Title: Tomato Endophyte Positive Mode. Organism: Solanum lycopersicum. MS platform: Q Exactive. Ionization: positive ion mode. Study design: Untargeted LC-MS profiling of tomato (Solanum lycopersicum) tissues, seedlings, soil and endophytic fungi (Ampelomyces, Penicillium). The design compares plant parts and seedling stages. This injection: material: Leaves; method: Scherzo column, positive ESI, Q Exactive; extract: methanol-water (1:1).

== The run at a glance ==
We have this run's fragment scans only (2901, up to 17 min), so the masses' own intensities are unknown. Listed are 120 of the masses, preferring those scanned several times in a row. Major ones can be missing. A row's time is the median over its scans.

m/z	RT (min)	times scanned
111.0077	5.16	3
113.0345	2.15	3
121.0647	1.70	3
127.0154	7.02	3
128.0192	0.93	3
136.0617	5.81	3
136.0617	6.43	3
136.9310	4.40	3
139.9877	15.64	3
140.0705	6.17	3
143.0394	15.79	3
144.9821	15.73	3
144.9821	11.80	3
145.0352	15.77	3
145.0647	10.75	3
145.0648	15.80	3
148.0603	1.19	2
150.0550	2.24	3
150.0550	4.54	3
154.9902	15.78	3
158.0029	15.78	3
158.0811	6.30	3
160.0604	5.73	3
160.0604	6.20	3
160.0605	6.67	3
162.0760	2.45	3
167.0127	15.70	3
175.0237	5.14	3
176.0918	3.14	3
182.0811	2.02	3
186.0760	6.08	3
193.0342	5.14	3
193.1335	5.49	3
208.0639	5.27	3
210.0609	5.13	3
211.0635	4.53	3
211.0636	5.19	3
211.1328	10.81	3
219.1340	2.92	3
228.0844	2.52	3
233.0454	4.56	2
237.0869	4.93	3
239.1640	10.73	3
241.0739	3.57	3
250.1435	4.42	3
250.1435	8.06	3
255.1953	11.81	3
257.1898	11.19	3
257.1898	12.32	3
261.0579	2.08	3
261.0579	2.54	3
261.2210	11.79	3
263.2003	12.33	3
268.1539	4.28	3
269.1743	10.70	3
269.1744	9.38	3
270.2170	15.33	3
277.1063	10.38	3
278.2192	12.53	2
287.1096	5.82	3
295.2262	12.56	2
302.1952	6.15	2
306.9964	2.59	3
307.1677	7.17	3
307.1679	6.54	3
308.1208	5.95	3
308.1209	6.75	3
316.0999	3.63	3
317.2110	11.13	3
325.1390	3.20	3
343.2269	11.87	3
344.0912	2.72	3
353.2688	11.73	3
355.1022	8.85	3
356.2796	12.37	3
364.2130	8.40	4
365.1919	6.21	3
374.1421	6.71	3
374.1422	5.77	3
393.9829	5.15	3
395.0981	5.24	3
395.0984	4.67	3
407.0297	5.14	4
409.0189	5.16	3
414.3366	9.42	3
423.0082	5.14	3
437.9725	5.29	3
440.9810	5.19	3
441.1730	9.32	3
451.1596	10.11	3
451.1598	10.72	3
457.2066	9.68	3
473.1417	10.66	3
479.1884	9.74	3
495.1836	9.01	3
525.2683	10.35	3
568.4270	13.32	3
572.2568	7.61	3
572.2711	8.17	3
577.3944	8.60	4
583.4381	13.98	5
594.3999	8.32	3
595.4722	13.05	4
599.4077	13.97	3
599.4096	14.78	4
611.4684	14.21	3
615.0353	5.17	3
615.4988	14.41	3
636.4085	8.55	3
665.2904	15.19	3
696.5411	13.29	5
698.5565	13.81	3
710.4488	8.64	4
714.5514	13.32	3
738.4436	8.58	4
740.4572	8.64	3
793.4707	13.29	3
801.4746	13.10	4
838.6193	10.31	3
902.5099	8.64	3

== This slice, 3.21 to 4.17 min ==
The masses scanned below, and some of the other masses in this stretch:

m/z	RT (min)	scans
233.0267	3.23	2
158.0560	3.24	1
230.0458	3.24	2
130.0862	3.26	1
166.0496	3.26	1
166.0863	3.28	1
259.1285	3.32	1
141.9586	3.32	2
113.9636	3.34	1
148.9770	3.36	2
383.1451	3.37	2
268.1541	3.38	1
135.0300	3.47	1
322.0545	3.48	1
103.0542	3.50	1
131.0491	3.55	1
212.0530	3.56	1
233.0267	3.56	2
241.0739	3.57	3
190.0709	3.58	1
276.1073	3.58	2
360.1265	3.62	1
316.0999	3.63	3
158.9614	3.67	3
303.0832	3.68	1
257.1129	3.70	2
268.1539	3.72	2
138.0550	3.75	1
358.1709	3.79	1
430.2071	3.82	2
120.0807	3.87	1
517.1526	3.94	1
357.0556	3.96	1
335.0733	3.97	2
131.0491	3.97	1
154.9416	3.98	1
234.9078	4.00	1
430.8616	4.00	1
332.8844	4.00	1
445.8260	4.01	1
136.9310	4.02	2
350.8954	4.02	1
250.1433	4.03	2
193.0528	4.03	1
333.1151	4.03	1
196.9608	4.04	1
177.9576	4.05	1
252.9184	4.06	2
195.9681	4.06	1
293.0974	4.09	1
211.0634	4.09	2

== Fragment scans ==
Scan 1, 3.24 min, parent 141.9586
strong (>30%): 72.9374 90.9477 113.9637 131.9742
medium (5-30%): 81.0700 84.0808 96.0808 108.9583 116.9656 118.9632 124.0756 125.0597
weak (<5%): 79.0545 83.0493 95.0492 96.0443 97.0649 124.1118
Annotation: Likely inorganic or metal-containing ion. (p = 0.80)

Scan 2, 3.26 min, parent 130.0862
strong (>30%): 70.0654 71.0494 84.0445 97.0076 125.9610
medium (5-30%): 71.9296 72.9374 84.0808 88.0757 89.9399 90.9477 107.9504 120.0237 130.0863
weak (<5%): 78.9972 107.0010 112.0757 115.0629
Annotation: Ion C6H12NO2+, likely [M+H]+ of C6H11NO2; structure open. (p = 0.80).
Assigned peaks: 130.0863 = precursor; 88.0757 = C4H10NO+; 84.0808 = C5H10N+; 84.0445 = C4H6NO+; 71.0494 = C4H7O+; 70.0654 = C4H8N+
Ranked candidates for C6H11NO2 [M+H]+: 4-Acetamidobutanal, CC(=O)NCCCC=O 15%; none of these 85%

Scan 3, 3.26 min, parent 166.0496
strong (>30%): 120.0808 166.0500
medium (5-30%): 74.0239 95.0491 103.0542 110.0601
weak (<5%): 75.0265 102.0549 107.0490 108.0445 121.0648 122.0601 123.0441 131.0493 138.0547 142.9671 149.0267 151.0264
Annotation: Ion formula C8H8NO3+; adduct and structure open. This scan alone may not settle the call. Much of the strong signal is not assigned to this ion.

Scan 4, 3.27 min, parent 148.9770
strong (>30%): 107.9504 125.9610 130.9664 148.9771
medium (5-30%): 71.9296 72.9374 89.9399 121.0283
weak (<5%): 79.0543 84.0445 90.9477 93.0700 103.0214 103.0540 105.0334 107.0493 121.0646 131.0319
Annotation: Likely iron adduct ion: FeC2H7NO3+. (p = 0.97)

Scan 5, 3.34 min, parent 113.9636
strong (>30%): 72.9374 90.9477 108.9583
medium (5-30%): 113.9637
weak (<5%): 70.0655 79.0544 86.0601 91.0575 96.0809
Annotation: Likely iron adduct ion: FeC2H4NO+. (p = 0.97)

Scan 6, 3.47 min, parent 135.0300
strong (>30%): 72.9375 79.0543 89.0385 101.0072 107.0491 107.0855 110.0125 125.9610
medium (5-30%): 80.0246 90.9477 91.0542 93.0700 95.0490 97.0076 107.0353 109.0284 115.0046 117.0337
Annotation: Ion formula C5H3N4O+; adduct and structure open. This scan alone may not settle the call. Much of the strong signal is not assigned to this ion.

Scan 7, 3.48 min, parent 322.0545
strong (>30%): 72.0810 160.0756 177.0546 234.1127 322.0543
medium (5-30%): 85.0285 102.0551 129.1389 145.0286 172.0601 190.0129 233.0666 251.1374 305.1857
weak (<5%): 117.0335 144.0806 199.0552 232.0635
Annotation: Precursor loses C5H8O4 to 190.0129. Fragments with one fitting formula: 102.0551 C4H8NO2+, 85.0285 C4H5O2+, 72.0810 C4H10N+.

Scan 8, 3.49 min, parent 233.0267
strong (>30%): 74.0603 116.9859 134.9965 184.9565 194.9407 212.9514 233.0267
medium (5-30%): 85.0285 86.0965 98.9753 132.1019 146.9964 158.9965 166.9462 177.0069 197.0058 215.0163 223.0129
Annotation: Likely calcium adduct ion: CaC6H13N2O3S+. (p = 0.56)

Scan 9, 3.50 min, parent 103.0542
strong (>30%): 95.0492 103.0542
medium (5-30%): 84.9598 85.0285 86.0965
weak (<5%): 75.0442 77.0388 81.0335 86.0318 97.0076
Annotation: Fragments with one fitting formula: 77.0388 C6H5+.

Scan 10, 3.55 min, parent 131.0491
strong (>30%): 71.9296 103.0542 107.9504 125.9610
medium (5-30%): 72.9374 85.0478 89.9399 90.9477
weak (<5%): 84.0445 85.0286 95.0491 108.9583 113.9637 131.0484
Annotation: Tentatively Cinnamic acid, O=C(O)C=Cc1ccccc1 (C9H8O2, [M+H-H2O]+). Much of the strong signal is not assigned to this ion.

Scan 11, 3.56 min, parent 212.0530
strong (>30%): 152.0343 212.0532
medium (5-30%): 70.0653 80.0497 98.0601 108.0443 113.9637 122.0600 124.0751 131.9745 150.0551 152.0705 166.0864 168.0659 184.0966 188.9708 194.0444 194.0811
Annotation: Tentatively N-acetyl-dl-glutamic acid, CC(=O)NC(CCC(=O)O)C(=O)O (C7H11NO5, [M+Na]+). (p = 0.60). Class: Carboxylic acids and derivatives. Another ion of the same compound would help confirm this.
Assigned peaks: 212.0532 = precursor; 152.0343 = C7H6NO3+; 108.0443 = C6H6NO+; 98.0601 = C5H8NO+; 80.0497 = C5H6N+; 70.0653 = C4H8N+

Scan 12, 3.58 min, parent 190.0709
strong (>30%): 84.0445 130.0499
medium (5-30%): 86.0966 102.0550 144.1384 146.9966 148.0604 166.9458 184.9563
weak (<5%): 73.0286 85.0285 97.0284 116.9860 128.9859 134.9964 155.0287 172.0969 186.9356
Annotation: Elutes with scan 11, and together they fit one molecule, C7H11NO5, as [M+Na]+ there and [M+H]+ here. Tentatively N-acetyl-dl-glutamic acid, CC(=O)NC(CCC(=O)O)C(=O)O (C7H11NO5, [M+H]+). (p = 0.56).
Assigned peaks: 148.0604 = C5H10NO4+; 130.0499 = C5H8NO3+; 102.0550 = C4H8NO2+; 97.0284 = C5H5O2+; 84.0445 = C4H6NO+
Ranked candidates for C7H11NO5 [M+H]+: N-acetyl-dl-glutamic acid, CC(=O)NC(CCC(=O)O)C(=O)O 56%; none of these 44%

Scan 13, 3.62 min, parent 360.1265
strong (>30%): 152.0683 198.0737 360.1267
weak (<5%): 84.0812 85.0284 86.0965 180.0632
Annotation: Precursor loses C6H10O5 to 198.0737. Tentative formulas, best first: C13H23NNaO9+ 0.77. The first would be C13H23NO9 as [M+Na]+. Under C13H23NNaO9+: assigned product ions: 198.0737 C7H13NNaO4+, 152.0683 C6H11NNaO2+.

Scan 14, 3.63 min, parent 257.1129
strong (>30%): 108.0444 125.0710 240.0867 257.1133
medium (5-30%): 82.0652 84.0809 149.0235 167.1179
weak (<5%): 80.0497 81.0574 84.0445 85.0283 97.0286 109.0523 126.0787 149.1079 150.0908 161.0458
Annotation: Tentatively 1-(beta-Ribofuranosyl)-1,4-dihydronicotinamide, NC(=O)C1=CN(C2OC(CO)C(O)C2O)C=CC1 (C11H16N2O5, [M+H]+). (p = 0.57).
Assigned peaks: 257.1133 = precursor; 240.0867 = C11H14NO5+; 167.1179 = C9H15N2O+; 149.0235 = C8H5O3+; 125.0710 = C6H9N2O+; 108.0444 = C6H6NO+; 97.0286 = C5H5O2+; 84.0809 = C5H10N+; 82.0652 = C5H8N+; 80.0497 = C5H6N+
Ranked candidates for C11H16N2O5 [M+H]+: 1-(beta-Ribofuranosyl)-1,4-dihydronicotinamide, NC(=O)C1=CN(C2OC(CO)C(O)C2O)C=CC1 57%; NC(=O)C1=CN(C2(O)COC(CO)C2O)C=CC1 3%; none of these 40%

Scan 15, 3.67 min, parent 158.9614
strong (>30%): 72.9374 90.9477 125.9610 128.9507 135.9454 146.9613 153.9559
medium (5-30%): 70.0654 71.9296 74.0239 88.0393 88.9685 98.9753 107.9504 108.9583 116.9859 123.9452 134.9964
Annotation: Likely salt cluster ion. (p = 0.80)

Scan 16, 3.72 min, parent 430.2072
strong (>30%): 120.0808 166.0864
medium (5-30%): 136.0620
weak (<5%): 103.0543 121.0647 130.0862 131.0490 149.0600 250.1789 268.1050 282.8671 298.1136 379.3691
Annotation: Fragments with one fitting formula: 136.0620 C5H6N5+, 120.0808 C8H10N+. Commonly read as 136.0620 (protonated adenine), 120.0808 (phenylalanine immonium), though other structures fit.

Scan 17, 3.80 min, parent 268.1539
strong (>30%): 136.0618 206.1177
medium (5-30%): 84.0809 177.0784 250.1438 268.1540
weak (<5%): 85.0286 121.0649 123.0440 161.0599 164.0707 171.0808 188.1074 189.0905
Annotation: Best ion formula, uncertain: C14H22NO4+. (p = 0.67).
Assigned peaks: 268.1540 = precursor; 250.1438 = C14H20NO3+; 206.1177 = C12H16NO2+; 177.0784 = C10H11NO2+•; 84.0809 = C5H10N+

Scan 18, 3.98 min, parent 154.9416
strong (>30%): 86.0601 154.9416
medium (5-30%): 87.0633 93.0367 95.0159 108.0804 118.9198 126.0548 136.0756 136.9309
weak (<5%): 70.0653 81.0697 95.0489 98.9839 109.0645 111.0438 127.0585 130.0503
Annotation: Precursor loses H2O to 136.9309.

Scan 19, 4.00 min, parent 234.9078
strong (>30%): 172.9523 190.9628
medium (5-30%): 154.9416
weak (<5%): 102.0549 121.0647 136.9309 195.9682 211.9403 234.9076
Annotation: Likely inorganic or metal-containing ion. (p = 0.80)

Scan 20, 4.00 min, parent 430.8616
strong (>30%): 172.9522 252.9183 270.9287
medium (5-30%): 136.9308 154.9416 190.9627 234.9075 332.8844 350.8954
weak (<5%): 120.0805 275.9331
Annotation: Likely inorganic or metal-containing ion. (p = 0.80)

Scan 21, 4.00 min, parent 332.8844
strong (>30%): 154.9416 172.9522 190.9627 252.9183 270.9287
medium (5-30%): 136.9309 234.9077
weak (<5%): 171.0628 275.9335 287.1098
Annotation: Likely inorganic or metal-containing ion. (p = 0.80)

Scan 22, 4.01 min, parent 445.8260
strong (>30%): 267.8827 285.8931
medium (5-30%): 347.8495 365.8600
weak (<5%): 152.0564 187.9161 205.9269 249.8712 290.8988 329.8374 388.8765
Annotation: Likely inorganic or metal-containing ion. (p = 0.80)

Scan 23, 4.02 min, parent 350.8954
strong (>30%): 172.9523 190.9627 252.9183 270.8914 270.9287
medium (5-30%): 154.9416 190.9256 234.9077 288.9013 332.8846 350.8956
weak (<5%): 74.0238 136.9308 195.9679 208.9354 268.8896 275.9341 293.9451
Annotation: Likely inorganic or metal-containing ion. (p = 0.80)

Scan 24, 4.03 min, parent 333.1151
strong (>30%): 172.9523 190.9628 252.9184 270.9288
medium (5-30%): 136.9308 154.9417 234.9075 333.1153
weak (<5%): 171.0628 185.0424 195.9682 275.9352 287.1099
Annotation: Ion formula C12H22NaO9+; adduct and structure open. This scan alone may not settle the call. Much of the strong signal is not assigned to this ion.

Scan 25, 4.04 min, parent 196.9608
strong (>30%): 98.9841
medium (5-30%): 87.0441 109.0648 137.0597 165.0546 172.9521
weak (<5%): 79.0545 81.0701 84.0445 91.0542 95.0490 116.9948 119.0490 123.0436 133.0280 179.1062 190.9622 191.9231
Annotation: The ion at 98.9841 would be the monomer if this is a proton-bound dimer. Precursor loses H3PO4 to 98.9841.

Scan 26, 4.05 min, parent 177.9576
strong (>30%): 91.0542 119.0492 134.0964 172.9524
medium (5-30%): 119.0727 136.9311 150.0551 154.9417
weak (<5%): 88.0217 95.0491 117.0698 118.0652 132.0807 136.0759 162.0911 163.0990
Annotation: Not annotated.

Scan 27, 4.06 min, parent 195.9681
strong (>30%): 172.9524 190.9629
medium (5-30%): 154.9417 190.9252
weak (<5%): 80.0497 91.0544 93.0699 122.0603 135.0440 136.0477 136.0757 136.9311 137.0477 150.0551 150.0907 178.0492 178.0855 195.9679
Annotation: Likely inorganic or metal-containing ion. This scan alone may not settle the call. (p = 0.78)

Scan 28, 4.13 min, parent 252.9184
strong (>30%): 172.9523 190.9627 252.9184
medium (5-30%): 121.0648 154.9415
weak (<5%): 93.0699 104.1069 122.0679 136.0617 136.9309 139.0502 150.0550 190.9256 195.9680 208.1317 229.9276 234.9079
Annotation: Likely inorganic or metal-containing ion. (p = 0.80)

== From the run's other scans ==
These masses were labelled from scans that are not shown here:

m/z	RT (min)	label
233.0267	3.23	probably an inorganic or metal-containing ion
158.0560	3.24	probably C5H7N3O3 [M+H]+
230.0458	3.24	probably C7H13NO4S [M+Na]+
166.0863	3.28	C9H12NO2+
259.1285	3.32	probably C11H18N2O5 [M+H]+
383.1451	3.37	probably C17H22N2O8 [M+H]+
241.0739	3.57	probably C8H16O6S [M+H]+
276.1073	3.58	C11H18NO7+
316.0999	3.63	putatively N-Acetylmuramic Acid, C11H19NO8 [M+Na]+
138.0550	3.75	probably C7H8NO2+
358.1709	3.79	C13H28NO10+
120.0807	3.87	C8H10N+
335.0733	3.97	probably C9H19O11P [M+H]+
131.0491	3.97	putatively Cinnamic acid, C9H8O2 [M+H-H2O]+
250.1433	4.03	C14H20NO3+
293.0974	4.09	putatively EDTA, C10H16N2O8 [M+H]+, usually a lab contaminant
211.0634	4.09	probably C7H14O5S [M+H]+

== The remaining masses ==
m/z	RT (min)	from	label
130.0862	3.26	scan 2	probably C6H11NO2 [M+H]+
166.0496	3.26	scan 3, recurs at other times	probably C8H8NO3+ (the spectrum may be mixed) (perhaps background, or a peak's tail)
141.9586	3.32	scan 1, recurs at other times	probably an inorganic or metal-containing ion (perhaps background, or a peak's tail)
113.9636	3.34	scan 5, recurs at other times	probably an iron adduct ion (perhaps background, or a peak's tail)
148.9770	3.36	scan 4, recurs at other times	probably an iron adduct ion (perhaps background, or a peak's tail)
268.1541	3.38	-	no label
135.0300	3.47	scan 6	probably C5H3N4O+ (the spectrum may be mixed)
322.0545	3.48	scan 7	no label
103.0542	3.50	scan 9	no label
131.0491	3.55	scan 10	tentatively Cinnamic acid, C9H8O2 [M+H-H2O]+ (the spectrum may be mixed)
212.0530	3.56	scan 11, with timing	probably [M+Na]+ of the molecule that gives 190.0709 (tentatively N-acetyl-dl-glutamic acid)
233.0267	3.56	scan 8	probably a calcium adduct ion
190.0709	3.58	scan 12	tentatively N-acetyl-dl-glutamic acid, C7H11NO5 [M+H]+
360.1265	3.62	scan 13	no label
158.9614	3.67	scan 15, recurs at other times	probably a salt cluster ion (perhaps background, or a peak's tail)
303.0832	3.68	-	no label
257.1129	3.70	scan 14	tentatively 1-(beta-Ribofuranosyl)-1,4-dihydronicotinamide, C11H16N2O5 [M+H]+
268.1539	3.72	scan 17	tentatively C14H22NO4+
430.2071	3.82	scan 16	no label
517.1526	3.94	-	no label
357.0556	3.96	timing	probably [M+Na]+ of the molecule that gives 335.0733 (C9H19O11P)
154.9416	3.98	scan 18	no label
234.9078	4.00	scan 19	probably an inorganic or metal-containing ion
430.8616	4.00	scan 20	probably an inorganic or metal-containing ion
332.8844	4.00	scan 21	probably an inorganic or metal-containing ion
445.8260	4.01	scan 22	probably an inorganic or metal-containing ion
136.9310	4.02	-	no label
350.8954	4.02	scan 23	probably an inorganic or metal-containing ion
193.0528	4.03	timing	probably [M+H-H2O]+ of the molecule that gives 211.0634 (C7H14O5S)
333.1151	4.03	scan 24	probably C12H22NaO9+ (the spectrum may be mixed)
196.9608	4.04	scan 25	no label
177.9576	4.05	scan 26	no label
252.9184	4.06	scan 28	probably an inorganic or metal-containing ion
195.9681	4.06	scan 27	probably an inorganic or metal-containing ion

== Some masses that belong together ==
- At 3.58 min, 2 masses probably come from one molecule, tentatively N-acetyl-dl-glutamic acid (C7H11NO5): 190.0709 [M+H]+ and 212.0530 [M+Na]+.
- At 3.97 min, 2 masses probably come from one molecule, C9H19O11P: 335.0733 [M+H]+ and 357.0556 [M+Na]+.
- At 4.09 min, 2 masses probably come from one molecule, C7H14O5S: 211.0634 [M+H]+ and 193.0528 [M+H-H2O]+.